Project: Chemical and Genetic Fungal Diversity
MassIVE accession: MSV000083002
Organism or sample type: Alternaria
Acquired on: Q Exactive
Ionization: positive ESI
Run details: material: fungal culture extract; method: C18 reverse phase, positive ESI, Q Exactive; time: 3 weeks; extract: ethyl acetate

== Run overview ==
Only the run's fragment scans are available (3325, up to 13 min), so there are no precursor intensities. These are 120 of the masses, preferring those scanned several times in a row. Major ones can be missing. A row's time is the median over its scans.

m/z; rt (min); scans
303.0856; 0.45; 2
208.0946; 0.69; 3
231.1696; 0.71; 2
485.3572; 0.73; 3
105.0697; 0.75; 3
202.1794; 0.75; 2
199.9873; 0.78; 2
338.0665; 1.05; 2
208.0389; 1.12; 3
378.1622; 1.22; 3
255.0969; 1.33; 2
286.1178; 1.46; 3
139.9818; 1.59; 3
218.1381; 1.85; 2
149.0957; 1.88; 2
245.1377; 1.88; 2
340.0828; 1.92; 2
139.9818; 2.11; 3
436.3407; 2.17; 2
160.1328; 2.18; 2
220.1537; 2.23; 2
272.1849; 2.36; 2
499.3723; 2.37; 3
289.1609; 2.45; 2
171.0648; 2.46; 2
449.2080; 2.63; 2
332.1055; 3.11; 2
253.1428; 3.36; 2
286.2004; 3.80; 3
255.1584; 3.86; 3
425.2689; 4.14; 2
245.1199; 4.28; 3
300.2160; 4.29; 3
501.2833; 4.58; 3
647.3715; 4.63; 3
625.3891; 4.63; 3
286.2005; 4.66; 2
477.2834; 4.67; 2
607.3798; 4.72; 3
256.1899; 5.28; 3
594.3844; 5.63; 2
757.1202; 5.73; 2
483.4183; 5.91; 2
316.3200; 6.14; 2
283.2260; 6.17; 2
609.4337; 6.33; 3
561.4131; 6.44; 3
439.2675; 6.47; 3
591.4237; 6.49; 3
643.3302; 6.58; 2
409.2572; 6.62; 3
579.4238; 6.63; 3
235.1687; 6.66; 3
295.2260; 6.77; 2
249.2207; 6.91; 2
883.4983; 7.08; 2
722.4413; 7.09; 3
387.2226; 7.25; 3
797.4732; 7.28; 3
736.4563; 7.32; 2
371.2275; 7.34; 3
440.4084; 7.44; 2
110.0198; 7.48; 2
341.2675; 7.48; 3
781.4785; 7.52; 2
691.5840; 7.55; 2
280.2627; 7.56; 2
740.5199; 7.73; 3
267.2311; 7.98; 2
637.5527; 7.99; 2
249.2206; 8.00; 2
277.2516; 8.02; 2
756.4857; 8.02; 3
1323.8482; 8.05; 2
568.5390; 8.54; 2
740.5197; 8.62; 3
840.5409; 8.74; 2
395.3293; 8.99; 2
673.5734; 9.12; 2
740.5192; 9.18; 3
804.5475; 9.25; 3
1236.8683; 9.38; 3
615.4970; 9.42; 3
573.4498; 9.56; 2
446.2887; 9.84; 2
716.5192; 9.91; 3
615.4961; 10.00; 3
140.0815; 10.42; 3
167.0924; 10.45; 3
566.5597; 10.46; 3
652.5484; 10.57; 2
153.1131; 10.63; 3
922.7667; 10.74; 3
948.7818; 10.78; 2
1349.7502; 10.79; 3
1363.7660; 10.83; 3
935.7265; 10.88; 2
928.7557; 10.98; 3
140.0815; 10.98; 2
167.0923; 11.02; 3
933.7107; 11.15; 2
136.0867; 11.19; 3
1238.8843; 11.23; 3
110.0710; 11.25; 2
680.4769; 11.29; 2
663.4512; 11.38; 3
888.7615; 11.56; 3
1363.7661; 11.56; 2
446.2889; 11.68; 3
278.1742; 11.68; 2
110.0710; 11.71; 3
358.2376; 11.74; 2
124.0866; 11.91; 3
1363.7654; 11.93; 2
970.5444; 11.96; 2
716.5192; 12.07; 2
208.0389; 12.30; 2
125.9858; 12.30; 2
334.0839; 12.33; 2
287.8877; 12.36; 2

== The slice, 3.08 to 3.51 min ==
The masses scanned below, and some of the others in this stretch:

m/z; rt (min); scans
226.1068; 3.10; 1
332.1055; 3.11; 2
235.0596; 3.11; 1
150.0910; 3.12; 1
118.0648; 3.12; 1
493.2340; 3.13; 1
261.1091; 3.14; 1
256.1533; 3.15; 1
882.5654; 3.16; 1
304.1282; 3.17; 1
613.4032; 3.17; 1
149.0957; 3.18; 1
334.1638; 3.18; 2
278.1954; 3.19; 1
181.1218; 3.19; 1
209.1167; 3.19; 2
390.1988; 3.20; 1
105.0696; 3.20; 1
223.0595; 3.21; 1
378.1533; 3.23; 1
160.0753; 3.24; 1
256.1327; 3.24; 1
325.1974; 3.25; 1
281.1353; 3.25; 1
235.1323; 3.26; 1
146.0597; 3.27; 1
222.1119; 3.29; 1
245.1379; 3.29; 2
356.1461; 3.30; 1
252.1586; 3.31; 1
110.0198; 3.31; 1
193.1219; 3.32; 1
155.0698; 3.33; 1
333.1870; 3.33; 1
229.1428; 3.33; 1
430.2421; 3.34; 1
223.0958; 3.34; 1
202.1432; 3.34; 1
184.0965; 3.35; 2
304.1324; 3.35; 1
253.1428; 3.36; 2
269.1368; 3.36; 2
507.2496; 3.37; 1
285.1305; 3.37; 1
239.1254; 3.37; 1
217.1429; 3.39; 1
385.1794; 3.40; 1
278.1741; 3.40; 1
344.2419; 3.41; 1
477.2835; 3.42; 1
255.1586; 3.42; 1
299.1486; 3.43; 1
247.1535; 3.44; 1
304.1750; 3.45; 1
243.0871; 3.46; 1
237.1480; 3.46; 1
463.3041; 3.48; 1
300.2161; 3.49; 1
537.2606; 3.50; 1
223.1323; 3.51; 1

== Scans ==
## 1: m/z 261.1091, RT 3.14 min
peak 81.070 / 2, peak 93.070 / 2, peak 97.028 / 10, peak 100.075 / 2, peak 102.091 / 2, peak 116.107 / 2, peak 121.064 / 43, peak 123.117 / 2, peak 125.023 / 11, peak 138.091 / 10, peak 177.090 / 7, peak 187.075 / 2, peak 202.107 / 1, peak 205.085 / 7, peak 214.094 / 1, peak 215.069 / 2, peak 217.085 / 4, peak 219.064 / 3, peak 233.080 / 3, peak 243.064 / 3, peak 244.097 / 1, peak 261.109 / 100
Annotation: Ion formula probably C13H18NaO4+. Another ion of the same compound would help confirm this.
Peak formulas, by exact mass: 81.070 C6H9+ (loss of C7H9NaO4); 93.070 C7H9+ (loss of C6H9NaO4); 97.028 C5H5O2+ (loss of C8H13NaO2); 121.064 C8H9O+ (loss of C5H9NaO3); 123.117 C9H15+ (loss of C4H3NaO4); 125.023 C6H5O3+ (loss of C7H13NaO); 177.090 C11H13O2+ (loss of C2H5NaO2); 187.075 C12H11O2+; 205.085 C12H13O3+; 261.109 C13H18NaO4+ precursor

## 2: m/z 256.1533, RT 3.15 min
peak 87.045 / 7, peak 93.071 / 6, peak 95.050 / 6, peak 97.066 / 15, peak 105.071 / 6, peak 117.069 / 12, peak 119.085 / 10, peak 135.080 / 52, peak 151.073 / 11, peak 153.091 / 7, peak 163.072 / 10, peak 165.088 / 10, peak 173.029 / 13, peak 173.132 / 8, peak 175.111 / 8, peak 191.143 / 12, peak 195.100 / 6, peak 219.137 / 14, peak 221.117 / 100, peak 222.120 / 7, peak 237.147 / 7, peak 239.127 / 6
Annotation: Ion C13H22NO4+, likely [M+NH4]+ of C13H18O4; structure open.
Peak formulas, by exact mass: 117.069 C9H9+; 119.085 C9H11+ (loss of C4H11NO4); 135.080 C9H11O+ (loss of C4H11NO3); 153.091 C9H13O2+ (loss of C4H9NO2); 175.111 C12H15O+; 221.117 C13H17O3+ (loss of H2O + NH3); 239.127 C13H19O4+ (loss of NH3)

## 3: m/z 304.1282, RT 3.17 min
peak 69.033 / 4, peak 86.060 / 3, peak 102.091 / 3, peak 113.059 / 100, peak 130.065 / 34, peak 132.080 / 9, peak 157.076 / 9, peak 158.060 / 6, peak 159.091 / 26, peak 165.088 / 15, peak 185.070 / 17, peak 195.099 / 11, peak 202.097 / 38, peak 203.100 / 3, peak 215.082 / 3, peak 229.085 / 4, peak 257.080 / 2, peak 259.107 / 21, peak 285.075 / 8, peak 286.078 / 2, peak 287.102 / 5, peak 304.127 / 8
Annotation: Composition C15H18N3O4+; not identified further.
Peak formulas, by exact mass: 113.059 C6H9O2+ (loss of C9H9N3O2); 130.065 C9H8N+ (loss of C6H10N2O4); 132.080 C9H10N+ (loss of C6H8N2O4); 157.076 C10H9N2+ (loss of C5H9NO4); 158.060 C10H8NO+ (loss of C5H10N2O3); 159.091 C10H11N2+ (loss of C5H7NO4); 185.070 C11H9N2O+ (loss of C4H9NO3); 202.097 C11H12N3O+ (loss of C4H6O3); 229.085 C14H13O3+ (loss of CH5N3O); 259.107 C14H15N2O3+ (loss of CH3NO); 287.102 C15H15N2O4+ (loss of NH3); 304.127 C15H18N3O4+ precursor

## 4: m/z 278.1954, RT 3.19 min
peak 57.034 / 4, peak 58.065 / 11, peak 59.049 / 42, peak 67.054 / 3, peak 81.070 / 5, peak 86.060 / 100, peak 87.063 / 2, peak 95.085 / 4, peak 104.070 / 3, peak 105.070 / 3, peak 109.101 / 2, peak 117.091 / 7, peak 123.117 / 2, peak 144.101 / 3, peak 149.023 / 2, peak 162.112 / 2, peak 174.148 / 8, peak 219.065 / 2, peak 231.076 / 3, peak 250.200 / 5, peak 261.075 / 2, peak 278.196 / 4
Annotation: Ion C13H28NO5+, likely [M+H]+ of C13H27NO5; structure open.
Peak formulas, by exact mass: 58.065 C3H8N+; 59.049 C3H7O+; 81.070 C6H9+; 86.060 C4H8NO+ (loss of C9H20O4); 95.085 C7H11+; 117.091 C6H13O2+ (loss of C7H15NO3); 174.148 C9H20NO2+ (loss of C4H8O3); 250.200 C12H28NO4+ (loss of CO); 278.196 C13H28NO5+ precursor

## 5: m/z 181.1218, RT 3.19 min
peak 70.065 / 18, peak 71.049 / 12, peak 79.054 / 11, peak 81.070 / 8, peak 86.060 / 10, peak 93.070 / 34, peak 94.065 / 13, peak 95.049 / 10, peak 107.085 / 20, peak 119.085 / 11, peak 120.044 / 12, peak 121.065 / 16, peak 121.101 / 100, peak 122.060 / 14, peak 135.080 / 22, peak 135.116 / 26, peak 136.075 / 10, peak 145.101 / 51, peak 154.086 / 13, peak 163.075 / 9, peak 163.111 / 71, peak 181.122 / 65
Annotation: Losses from the precursor: H2O to 163.111, 2 H2O to 145.101, CH2O2 to 135.116, C2H6O to 135.080. Low-mass fragments fit 163.111 C11H15O+, 136.075 C8H10NO+, 135.116 C10H15+, 135.080 C9H11O+, 122.060 C7H8NO+, 121.065 C8H9O+, 119.085 C9H11+, 107.085 C8H11+, 95.049 C6H7O+, 93.070 C7H9+, 81.070 C6H9+, 79.054 C6H7+, 71.049 C4H7O+. Formula: undetermined. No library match.

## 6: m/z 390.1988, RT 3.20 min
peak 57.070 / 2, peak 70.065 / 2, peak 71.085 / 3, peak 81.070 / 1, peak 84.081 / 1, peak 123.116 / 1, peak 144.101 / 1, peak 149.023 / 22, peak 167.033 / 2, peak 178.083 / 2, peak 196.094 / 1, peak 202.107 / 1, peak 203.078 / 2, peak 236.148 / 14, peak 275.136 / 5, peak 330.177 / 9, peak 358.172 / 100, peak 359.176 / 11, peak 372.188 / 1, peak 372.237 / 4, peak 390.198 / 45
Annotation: Ion formula probably C18H29N3NaO5+.
Peak formulas, by exact mass: 149.023 C8H5O3+; 236.148 C10H22NO5+ (loss of C8H7N2Na); 275.136 C13H20N2NaO3+ (loss of C5H9NO2); 330.177 C16H25N3NaO3+ (loss of C2H4O2); 358.172 C17H25N3NaO4+ (loss of CH4O); 390.198 C18H29N3NaO5+ precursor

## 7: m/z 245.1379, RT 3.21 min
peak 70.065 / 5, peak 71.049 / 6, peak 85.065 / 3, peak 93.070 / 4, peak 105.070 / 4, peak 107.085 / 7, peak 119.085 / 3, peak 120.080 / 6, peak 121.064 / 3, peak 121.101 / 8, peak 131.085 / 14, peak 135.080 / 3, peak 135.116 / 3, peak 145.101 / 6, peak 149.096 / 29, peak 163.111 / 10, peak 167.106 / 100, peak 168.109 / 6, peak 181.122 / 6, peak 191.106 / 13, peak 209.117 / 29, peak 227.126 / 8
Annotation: Ion C12H21O5+, likely [M+H]+ of C12H20O5; structure open.
Peak formulas, by exact mass: 71.049 C4H7O+ (loss of C8H14O4); 107.085 C8H11+ (loss of C4H10O5); 131.085 C10H11+; 145.101 C11H13+; 149.096 C10H13O+; 163.111 C11H15O+; 167.106 C10H15O2+ (loss of C2H6O3); 181.122 C11H17O2+ (loss of CH2O2 + H2O); 191.106 C12H15O2+ (loss of 3 H2O); 209.117 C12H17O3+ (loss of 2 H2O); 227.126 C12H19O4+ (loss of H2O)

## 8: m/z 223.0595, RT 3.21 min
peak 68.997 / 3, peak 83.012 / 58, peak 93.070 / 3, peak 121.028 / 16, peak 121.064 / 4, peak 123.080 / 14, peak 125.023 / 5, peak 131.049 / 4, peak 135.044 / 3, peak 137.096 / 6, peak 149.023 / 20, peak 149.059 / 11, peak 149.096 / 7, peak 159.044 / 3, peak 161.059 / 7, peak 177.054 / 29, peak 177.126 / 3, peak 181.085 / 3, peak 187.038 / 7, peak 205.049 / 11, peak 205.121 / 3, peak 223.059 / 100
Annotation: Ion C11H11O5+, likely [M+H]+ of C11H10O5; structure open.
Peak formulas, by exact mass: 68.997 C3HO2+ (loss of C8H10O3); 83.012 C4H3O2+ (loss of C7H8O3); 93.070 C7H9+ (loss of C4H2O5); 121.028 C7H5O2+ (loss of C4H6O3); 121.064 C8H9O+ (loss of C3H2O4); 123.080 C8H11O+ (loss of C3O4); 125.023 C6H5O3+ (loss of C5H6O2); 131.049 C9H7O+ (loss of C2H4O4); 135.044 C8H7O2+ (loss of C3H4O3); 149.023 C8H5O3+ (loss of C3H6O2); 149.059 C9H9O2+ (loss of C2H2O3); 159.044 C10H7O2+ (loss of CH2O2 + H2O); 161.059 C10H9O2+ (loss of CH2O3); 177.054 C10H9O3+ (loss of CH2O2); 187.038 C11H7O3+ (loss of 2 H2O); 205.049 C11H9O4+ (loss of H2O); 223.059 C11H11O5+ precursor

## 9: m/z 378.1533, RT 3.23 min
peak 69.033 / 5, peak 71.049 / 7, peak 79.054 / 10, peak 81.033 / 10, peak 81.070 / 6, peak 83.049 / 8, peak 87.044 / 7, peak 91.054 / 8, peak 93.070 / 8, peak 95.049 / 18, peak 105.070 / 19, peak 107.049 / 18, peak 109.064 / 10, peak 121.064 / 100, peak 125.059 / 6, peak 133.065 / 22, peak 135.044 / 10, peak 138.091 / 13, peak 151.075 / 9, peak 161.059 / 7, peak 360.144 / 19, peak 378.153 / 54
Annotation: Ion formula probably C19H24NO7+.
Peak formulas, by exact mass: 69.033 C4H5O+; 71.049 C4H7O+; 79.054 C6H7+; 81.033 C5H5O+; 81.070 C6H9+; 83.049 C5H7O+; 87.044 C4H7O2+; 91.054 C7H7+; 93.070 C7H9+; 95.049 C6H7O+; 105.070 C8H9+; 107.049 C7H7O+; 109.064 C7H9O+; 121.064 C8H9O+; 125.059 C7H9O2+; 133.065 C9H9O+; 135.044 C8H7O2+; 138.091 C8H12NO+; 151.075 C9H11O2+; 161.059 C10H9O2+; 360.144 C19H22NO6+ (loss of H2O); 378.153 C19H24NO7+ precursor

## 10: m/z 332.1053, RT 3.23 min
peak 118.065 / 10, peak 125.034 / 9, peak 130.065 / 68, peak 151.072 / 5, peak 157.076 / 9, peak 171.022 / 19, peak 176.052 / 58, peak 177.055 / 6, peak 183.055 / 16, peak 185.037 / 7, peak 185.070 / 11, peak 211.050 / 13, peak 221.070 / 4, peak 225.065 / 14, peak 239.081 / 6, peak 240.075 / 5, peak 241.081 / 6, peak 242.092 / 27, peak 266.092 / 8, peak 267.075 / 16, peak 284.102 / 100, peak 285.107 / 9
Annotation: Ion C16H18N3O3S+, likely [M+H]+ of C16H17N3O3S; structure open. Class: Indoles and derivatives.
Peak formulas, by exact mass: 118.065 C8H8N+; 125.034 C5H5N2O2+; 130.065 C9H8N+; 157.076 C10H9N2+ (loss of C6H9NO3S); 176.052 C10H10NS+ (loss of C6H8N2O3); 183.055 C11H7N2O+ (loss of C5H11NO2S); 185.070 C11H9N2O+ (loss of C5H9NO2S); 211.050 C12H7N2O2+ (loss of C4H11NOS); 221.070 C14H9N2O+; 225.065 C13H9N2O2+ (loss of C3H9NOS); 239.081 C14H11N2O2+ (loss of C2H7NOS); 240.075 C13H10N3O2+ (loss of C3H8OS); 242.092 C13H12N3O2+ (loss of C3H6OS); 266.092 C15H12N3O2+; 267.075 C15H11N2O3+; 284.102 C15H14N3O3+ (loss of CH4S)
Ranked candidates for C16H17N3O3S [M+H]+: CSC1(Cc2c[nH]c3ccccc23)NC(=O)C(C(C)=O)NC1=O (in silico) 0.11; CSC1(CO)C(=O)NC(=Cc2c[nH]c3ccccc23)C(=O)N1C 0.05; none of these 0.84

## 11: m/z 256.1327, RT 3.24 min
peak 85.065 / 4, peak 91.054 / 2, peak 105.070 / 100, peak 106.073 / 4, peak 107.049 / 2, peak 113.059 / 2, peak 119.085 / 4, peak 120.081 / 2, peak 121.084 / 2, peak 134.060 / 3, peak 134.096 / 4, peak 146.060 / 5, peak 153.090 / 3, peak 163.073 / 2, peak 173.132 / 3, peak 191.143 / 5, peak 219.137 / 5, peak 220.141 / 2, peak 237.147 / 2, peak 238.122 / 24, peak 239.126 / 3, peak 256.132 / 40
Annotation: Ion C16H18NO2+, likely [M+H]+ of C16H17NO2; structure open.
Peak formulas, by exact mass: 85.065 C5H9O+ (loss of C11H9NO); 105.070 C8H9+ (loss of C8H9NO2); 146.060 C9H8NO+ (loss of C7H10O); 238.122 C16H16NO+ (loss of H2O); 256.132 C16H18NO2+ precursor
Ranked candidates for C16H17NO2 [M+H]+: O=C(CNCCc1ccccc1)c1ccc(O)cc1 (in silico) 0.09; 1-(3-hydroxyphenyl)-2-(2-phenylethylamino)ethanone, O=C(CNCCc1ccccc1)c1cccc(O)c1 0.05; none of these 0.86

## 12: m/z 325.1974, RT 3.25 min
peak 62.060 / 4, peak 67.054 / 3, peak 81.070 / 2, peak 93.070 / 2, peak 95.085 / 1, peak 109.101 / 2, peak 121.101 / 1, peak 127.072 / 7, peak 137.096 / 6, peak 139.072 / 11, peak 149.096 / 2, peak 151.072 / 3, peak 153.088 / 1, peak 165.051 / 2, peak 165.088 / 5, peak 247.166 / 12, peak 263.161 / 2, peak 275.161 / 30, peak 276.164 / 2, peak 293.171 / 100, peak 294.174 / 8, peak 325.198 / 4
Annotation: Losses from the precursor: CH4O to 293.171. Formula: undetermined. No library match.

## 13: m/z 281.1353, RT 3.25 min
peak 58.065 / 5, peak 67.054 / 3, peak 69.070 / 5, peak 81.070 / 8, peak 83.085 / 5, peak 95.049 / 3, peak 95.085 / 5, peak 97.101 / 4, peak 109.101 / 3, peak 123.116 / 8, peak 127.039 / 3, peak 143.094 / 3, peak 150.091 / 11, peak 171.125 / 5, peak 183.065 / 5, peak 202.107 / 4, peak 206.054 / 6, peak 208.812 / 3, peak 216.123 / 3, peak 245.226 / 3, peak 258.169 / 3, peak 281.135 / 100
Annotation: Low-mass fragments fit 150.091 C9H12NO+, 127.039 C6H7O3+, 123.116 C9H15+, 109.101 C8H13+, 97.101 C7H13+, 95.085 C7H11+, 95.049 C6H7O+, 83.085 C6H11+, 81.070 C6H9+, 69.070 C5H9+, 67.054 C5H7+, 58.065 C3H8N+. Formula: undetermined. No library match.

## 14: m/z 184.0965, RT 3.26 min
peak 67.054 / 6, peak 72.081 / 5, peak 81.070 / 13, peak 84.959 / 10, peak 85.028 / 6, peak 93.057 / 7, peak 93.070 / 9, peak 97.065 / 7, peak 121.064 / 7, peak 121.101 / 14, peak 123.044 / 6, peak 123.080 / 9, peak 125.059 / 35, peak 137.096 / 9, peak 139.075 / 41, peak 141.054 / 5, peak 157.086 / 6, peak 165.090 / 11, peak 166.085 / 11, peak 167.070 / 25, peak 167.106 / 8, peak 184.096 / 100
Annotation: Ion C9H14NO3+, likely [M+H]+ of C9H13NO3; structure open.
Peak formulas, by exact mass: 67.054 C5H7+ (loss of C4H7NO3); 72.081 C4H10N+ (loss of C5H4O3); 81.070 C6H9+ (loss of C3H5NO3); 85.028 C4H5O2+ (loss of C5H9NO); 93.057 C6H7N+•; 93.070 C7H9+ (loss of C2H5NO3); 97.065 C6H9O+ (loss of C3H5NO2); 121.064 C8H9O+ (loss of CH5NO2); 123.044 C7H7O2+ (loss of C2H7NO); 123.080 C8H11O+ (loss of CH3NO2); 125.059 C7H9O2+ (loss of C2H5NO); 139.075 C8H11O2+ (loss of CH3NO); 141.054 C7H9O3+ (loss of C2H5N); 157.086 C8H13O3+ (loss of HCN); 167.070 C9H11O3+ (loss of NH3); 184.096 C9H14NO3+ precursor
Ranked candidates for C9H13NO3 [M+H]+: 3-Aipta, CC(=O)C1=C(O)C(C(C)C)NC1=O 0.19; none of these 0.81

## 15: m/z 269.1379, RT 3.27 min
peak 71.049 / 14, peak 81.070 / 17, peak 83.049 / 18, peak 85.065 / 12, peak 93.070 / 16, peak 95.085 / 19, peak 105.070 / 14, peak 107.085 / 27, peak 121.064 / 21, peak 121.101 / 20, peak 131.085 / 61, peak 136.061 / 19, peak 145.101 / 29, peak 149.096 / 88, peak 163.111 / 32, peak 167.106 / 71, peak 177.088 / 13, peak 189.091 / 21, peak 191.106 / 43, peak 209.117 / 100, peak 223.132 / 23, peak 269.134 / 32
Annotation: Ion C14H21O5+, likely [M+H]+ of C14H20O5; structure open.
Peak formulas, by exact mass: 71.049 C4H7O+ (loss of C10H14O4); 81.070 C6H9+ (loss of C8H12O5); 83.049 C5H7O+ (loss of C9H14O4); 85.065 C5H9O+ (loss of C9H12O4); 93.070 C7H9+ (loss of C7H12O5); 95.085 C7H11+ (loss of C7H10O5); 105.070 C8H9+ (loss of C6H12O5); 107.085 C8H11+ (loss of C6H10O5); 121.064 C8H9O+ (loss of C6H12O4); 131.085 C10H11+ (loss of C4H10O5); 145.101 C11H13+ (loss of C3H8O5); 149.096 C10H13O+ (loss of C4H8O4); 163.111 C11H15O+ (loss of C3H6O4); 167.106 C10H15O2+ (loss of C4H6O3); 189.091 C12H13O2+; 191.106 C12H15O2+ (loss of C2H6O3); 209.117 C12H17O3+ (loss of C2H4O2); 223.132 C13H19O3+ (loss of CH2O2)

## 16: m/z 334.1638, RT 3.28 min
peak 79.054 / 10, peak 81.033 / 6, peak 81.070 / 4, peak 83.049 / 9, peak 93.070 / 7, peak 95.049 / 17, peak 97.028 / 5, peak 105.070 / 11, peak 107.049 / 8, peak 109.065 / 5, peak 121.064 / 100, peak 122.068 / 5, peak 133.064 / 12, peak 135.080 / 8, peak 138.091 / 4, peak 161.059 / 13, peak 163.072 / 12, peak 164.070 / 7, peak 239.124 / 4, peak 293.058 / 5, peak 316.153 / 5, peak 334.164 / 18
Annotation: Composition C18H24NO5+; not identified further.
Peak formulas, by exact mass: 79.054 C6H7+; 81.033 C5H5O+; 81.070 C6H9+; 83.049 C5H7O+; 93.070 C7H9+; 95.049 C6H7O+; 97.028 C5H5O2+; 105.070 C8H9+; 107.049 C7H7O+; 109.065 C7H9O+; 121.064 C8H9O+; 133.064 C9H9O+; 135.080 C9H11O+ (loss of C9H13NO4); 138.091 C8H12NO+ (loss of C10H12O4); 161.059 C10H9O2+ (loss of C8H15NO3); 164.070 C9H10NO2+ (loss of C9H14O3); 316.153 C18H22NO4+ (loss of H2O); 334.164 C18H24NO5+ precursor

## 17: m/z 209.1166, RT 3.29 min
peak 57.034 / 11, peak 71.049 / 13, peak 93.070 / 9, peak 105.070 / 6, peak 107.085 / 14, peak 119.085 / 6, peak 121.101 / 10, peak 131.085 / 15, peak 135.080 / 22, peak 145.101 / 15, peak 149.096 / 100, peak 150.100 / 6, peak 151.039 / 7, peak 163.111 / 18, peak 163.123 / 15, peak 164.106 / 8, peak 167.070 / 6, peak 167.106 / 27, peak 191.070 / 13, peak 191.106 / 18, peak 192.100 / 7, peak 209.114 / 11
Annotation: Composition C12H17O3+; not identified further.
Peak formulas, by exact mass: 57.034 C3H5O+ (loss of C9H12O2); 71.049 C4H7O+ (loss of C8H10O2); 93.070 C7H9+ (loss of C5H8O3); 105.070 C8H9+ (loss of C4H8O3); 107.085 C8H11+ (loss of C4H6O3); 119.085 C9H11+ (loss of C3H6O3); 131.085 C10H11+ (loss of C2H6O3); 135.080 C9H11O+ (loss of C3H6O2); 145.101 C11H13+ (loss of CH2O2 + H2O); 149.096 C10H13O+ (loss of C2H4O2); 151.039 C8H7O3+ (loss of C4H10); 163.111 C11H15O+ (loss of CH2O2); 167.070 C9H11O3+ (loss of C3H6); 167.106 C10H15O2+ (loss of C2H2O); 191.106 C12H15O2+ (loss of H2O); 209.114 C12H17O3+ precursor

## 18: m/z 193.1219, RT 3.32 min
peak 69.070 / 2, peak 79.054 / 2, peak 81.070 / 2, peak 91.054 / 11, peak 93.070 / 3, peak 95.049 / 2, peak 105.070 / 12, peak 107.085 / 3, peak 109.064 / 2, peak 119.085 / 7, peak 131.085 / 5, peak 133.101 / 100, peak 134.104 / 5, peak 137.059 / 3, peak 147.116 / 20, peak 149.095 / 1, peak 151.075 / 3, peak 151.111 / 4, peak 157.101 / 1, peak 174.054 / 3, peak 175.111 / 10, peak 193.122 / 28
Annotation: Composition C12H17O2+; not identified further.
Peak formulas, by exact mass: 91.054 C7H7+ (loss of C5H10O2); 105.070 C8H9+ (loss of C4H8O2); 119.085 C9H11+ (loss of C3H6O2); 131.085 C10H11+ (loss of C2H6O2); 133.101 C10H13+ (loss of C2H4O2); 147.116 C11H15+ (loss of CH2O2); 151.111 C10H15O+ (loss of C2H2O); 175.111 C12H15O+ (loss of H2O); 193.122 C12H17O2+ precursor

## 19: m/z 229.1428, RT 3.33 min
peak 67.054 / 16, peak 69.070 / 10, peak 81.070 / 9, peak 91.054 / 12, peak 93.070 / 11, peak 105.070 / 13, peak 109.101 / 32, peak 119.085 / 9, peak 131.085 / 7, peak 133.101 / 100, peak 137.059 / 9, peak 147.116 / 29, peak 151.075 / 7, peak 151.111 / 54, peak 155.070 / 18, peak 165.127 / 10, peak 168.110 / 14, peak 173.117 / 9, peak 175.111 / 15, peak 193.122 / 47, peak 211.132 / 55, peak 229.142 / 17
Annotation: Level 3: related to the [M+H]+ ion of 12-hydroxyjasmonic acid, O=C(O)CC1CCC(=O)C1CC=CCCO, with +H2 (+2.0157 Da). (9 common, 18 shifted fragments) Ion C12H21O4+, neutral C12H20O4. The formula is firmer than the structure.
Peak formulas, by exact mass: 81.070 C6H9+ (loss of C6H12O4); 91.054 C7H7+; 93.070 C7H9+ (loss of C5H12O4); 105.070 C8H9+; 109.101 C8H13+ (loss of C4H8O4); 119.085 C9H11+; 131.085 C10H11+; 133.101 C10H13+; 147.116 C11H15+; 151.075 C9H11O2+; 151.111 C10H15O+ (loss of C2H6O3); 155.070 C8H11O3+ (loss of C4H10O); 165.127 C11H17O+ (loss of CH2O2 + H2O); 175.111 C12H15O+ (loss of 3 H2O); 193.122 C12H17O2+ (loss of 2 H2O); 211.132 C12H19O3+ (loss of H2O); 229.142 C12H21O4+ precursor

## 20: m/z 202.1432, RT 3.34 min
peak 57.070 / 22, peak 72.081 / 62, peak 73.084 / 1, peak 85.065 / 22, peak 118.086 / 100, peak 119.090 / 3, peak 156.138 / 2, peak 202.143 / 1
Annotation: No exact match. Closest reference: a known compound, CCCCC(=O)NC(CC(C)C)C(=O)O ([M+H]+ 216.1594), shifted by -14.0157 (-CH2). (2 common, 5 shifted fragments) That gives C10H19NO3 ([M+H]+). Most simply one CH2 fewer (demethylated form or lower homolog), position undetermined. The formula is firmer than the structure.
Peak formulas, by exact mass: 57.070 C4H9+ (loss of C6H11NO3); 72.081 C4H10N+ (loss of C6H10O3); 85.065 C5H9O+ (loss of C5H11NO2); 118.086 C5H12NO2+ (loss of C5H8O); 156.138 C9H18NO+ (loss of CH2O2); 202.143 C10H20NO3+ precursor

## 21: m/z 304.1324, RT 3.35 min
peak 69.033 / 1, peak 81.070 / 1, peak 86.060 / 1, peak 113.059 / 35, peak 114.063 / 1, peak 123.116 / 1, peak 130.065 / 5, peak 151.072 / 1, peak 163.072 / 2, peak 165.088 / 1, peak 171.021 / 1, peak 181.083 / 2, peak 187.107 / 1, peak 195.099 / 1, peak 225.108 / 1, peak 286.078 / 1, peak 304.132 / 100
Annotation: Candidate ion formulas, none certain: C20H18NO2+ 0.82; C12H22N3O4S+ 0.08. If C20H18NO2+: assigned ions: 130.065 C9H8N+, 113.059 C6H9O2+, 69.033 C4H5O+. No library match.

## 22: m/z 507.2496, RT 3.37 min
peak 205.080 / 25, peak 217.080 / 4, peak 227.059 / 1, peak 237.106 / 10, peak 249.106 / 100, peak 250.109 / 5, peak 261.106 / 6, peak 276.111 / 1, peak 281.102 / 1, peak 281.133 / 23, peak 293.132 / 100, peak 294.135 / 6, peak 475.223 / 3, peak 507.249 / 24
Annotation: Formula: undetermined. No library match.

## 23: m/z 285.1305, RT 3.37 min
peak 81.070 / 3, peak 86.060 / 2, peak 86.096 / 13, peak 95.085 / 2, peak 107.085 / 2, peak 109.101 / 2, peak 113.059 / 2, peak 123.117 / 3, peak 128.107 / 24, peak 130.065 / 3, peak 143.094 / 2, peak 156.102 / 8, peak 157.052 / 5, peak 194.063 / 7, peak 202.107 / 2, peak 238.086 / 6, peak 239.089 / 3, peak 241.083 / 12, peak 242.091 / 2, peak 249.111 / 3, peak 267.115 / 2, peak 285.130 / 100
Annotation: Low-mass fragments fit 156.102 C8H14NO2+, 130.065 C9H8N+, 128.107 C7H14NO+, 123.117 C9H15+, 113.059 C6H9O2+, 109.101 C8H13+, 107.085 C8H11+, 95.085 C7H11+, 86.096 C5H12N+, 86.060 C4H8NO+, 81.070 C6H9+. Often a marker: 86.096 (leucine or isoleucine immonium); isomers are possible. Formula: undetermined. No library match.

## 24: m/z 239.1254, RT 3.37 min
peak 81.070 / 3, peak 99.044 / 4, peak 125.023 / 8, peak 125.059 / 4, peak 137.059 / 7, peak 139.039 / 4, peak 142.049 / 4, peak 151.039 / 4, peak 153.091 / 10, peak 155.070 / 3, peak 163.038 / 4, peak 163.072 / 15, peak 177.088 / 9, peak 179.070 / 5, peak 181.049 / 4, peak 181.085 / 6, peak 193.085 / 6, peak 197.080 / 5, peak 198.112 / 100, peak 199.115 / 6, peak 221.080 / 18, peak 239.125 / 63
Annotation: Ion formula probably C11H20NaO4+. Another ion of the same compound would help confirm this. Much of the strong signal is not assigned to this ion.

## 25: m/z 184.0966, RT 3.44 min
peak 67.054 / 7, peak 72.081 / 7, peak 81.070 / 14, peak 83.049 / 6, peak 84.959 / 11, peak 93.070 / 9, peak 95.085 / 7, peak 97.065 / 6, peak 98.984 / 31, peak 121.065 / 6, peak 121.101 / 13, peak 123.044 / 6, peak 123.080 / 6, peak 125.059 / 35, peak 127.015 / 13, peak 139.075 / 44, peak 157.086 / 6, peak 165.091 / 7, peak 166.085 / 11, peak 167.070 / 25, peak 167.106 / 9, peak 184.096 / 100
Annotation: Ion C9H14NO3+, likely [M+H]+ of C9H13NO3; structure open.
Peak formulas, by exact mass: 67.054 C5H7+ (loss of C4H7NO3); 72.081 C4H10N+ (loss of C5H4O3); 81.070 C6H9+ (loss of C3H5NO3); 83.049 C5H7O+ (loss of C4H7NO2); 93.070 C7H9+ (loss of C2H5NO3); 95.085 C7H11+ (loss of C2H3NO3); 97.065 C6H9O+ (loss of C3H5NO2); 121.065 C8H9O+ (loss of CH5NO2); 123.044 C7H7O2+ (loss of C2H7NO); 123.080 C8H11O+ (loss of CH3NO2); 125.059 C7H9O2+ (loss of C2H5NO); 139.075 C8H11O2+ (loss of CH3NO); 157.086 C8H13O3+ (loss of HCN); 166.085 C9H12NO2+ (loss of H2O); 167.070 C9H11O3+ (loss of NH3); 184.096 C9H14NO3+ precursor
Ranked candidates for C9H13NO3 [M+H]+: 3-Aipta, CC(=O)C1=C(O)C(C(C)C)NC1=O 0.19; none of these 0.81

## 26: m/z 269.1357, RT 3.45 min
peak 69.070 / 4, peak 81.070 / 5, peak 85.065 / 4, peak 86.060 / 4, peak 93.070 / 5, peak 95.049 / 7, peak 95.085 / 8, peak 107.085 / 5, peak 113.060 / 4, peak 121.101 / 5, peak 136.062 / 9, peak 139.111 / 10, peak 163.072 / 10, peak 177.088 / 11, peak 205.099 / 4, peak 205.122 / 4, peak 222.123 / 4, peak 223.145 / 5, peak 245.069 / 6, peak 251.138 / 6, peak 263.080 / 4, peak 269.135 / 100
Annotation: Composition C12H22NaO5+; not identified further. Another ion of the same compound would help confirm this.
Peak formulas, by exact mass: 69.070 C5H9+; 81.070 C6H9+ (loss of C6H13NaO5); 85.065 C5H9O+ (loss of C7H13NaO4); 93.070 C7H9+; 95.049 C6H7O+; 95.085 C7H11+ (loss of C5H11NaO5); 107.085 C8H11+; 113.060 C6H9O2+ (loss of C6H13NaO3); 139.111 C9H15O+ (loss of C3H7NaO4); 163.072 C8H12NaO2+ (loss of C4H10O3); 177.088 C9H14NaO2+ (loss of C3H8O3); 269.135 C12H22NaO5+ precursor

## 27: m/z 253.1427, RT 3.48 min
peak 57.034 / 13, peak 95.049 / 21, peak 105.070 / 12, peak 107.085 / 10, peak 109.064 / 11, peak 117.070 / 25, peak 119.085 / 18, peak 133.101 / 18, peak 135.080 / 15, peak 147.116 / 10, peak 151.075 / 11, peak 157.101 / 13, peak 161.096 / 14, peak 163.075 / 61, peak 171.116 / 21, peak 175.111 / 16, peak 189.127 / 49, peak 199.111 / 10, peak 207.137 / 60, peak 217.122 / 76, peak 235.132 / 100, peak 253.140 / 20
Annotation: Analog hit: 9a-hydroxy-3,4a,5-trimethyl-5,6,7,8,8a,9-hexahydro-4H-benzo[f][1]benzofuran-2-one | CC1=C2CC3(C)C(C)CCCC3CC2(O)OC1=O | [M+H]+ | delta +1.9793 | +O -CH2. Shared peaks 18, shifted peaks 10. Formula C14H20O4, [M+H]+. Treat the relationship as a lead only.
Peak formulas, by exact mass: 95.049 C6H7O+ (loss of C8H14O3); 105.070 C8H9+ (loss of C6H12O4); 107.085 C8H11+ (loss of C6H10O4); 109.064 C7H9O+ (loss of C7H12O3); 117.070 C9H9+ (loss of C5H12O4); 119.085 C9H11+ (loss of C5H10O4); 133.101 C10H13+ (loss of C4H8O4); 135.080 C9H11O+ (loss of C5H10O3); 147.116 C11H15+ (loss of C3H6O4); 151.075 C9H11O2+ (loss of C5H10O2); 157.101 C12H13+; 161.096 C11H13O+ (loss of C3H8O3); 163.075 C10H11O2+ (loss of C4H10O2); 189.127 C13H17O+ (loss of CH2O2 + H2O); 199.111 C14H15O+ (loss of 3 H2O); 207.137 C13H19O2+ (loss of CH2O2); 217.122 C14H17O2+ (loss of 2 H2O); 235.132 C14H19O3+ (loss of H2O); 253.140 C14H21O4+ precursor

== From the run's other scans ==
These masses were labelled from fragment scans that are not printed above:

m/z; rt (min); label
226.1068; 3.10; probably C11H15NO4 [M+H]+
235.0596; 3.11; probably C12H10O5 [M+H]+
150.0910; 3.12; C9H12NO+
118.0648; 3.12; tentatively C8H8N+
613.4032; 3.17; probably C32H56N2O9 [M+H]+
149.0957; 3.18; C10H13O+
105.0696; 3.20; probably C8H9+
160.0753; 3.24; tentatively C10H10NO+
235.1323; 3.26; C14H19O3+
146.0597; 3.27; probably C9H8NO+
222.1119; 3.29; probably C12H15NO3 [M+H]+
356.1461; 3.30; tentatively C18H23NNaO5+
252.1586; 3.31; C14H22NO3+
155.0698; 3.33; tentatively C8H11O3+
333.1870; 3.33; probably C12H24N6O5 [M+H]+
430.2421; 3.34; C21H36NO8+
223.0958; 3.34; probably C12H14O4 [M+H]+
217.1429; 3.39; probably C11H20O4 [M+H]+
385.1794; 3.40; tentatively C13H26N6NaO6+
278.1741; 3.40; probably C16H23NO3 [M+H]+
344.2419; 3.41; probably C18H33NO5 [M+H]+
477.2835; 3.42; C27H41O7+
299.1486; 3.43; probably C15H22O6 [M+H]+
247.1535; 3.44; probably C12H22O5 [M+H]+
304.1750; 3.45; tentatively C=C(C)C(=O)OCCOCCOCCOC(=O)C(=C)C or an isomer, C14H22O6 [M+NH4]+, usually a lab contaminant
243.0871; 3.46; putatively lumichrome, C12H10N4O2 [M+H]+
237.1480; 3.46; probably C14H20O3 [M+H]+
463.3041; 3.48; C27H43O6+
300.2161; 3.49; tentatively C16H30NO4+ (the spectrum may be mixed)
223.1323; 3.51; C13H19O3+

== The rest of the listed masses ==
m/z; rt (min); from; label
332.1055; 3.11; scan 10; probably C16H17N3O3S [M+H]+
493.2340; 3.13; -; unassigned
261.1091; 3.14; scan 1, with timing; probably [M+Na]+ of the molecule that gives 256.1533 (C13H18O4)
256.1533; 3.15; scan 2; probably C13H18O4 [M+NH4]+
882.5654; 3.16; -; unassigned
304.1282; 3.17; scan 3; C15H18N3O4+
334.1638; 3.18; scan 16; C18H24NO5+
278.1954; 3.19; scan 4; probably C13H27NO5 [M+H]+
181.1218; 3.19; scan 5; unassigned
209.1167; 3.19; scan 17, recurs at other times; C12H17O3+ (perhaps background, or a peak's tail)
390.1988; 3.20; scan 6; tentatively C18H29N3NaO5+
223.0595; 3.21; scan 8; probably C11H10O5 [M+H]+
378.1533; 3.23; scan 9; tentatively C19H24NO7+
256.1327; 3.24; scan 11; probably C16H17NO2 [M+H]+
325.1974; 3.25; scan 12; unassigned
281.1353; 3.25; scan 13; unassigned
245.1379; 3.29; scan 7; probably C12H20O5 [M+H]+
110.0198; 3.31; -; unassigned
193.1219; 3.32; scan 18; C12H17O2+
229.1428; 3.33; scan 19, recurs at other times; probably C12H20O4 [M+H]+ (perhaps background, or a peak's tail)
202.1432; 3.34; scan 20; probably C10H19NO3 [M+H]+
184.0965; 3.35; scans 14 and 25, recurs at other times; probably C9H13NO3 [M+H]+ (perhaps background, or a peak's tail)
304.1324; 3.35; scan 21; unassigned
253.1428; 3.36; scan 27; probably C14H20O4 [M+H]+
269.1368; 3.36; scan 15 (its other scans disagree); probably C14H20O5 [M+H]+
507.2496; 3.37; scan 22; unassigned
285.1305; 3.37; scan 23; unassigned
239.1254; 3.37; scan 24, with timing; probably [M+Na]+ of the molecule that gives 217.1429 (C11H20O4)
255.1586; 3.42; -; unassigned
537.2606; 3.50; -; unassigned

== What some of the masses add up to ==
- At 3.15 min, 2 masses probably come from one molecule, C13H18O4: 256.1533 [M+NH4]+ and 261.1091 [M+Na]+.
- At 3.39 min, 2 masses probably come from one molecule, C11H20O4: 217.1429 [M+H]+ and 239.1254 [M+Na]+.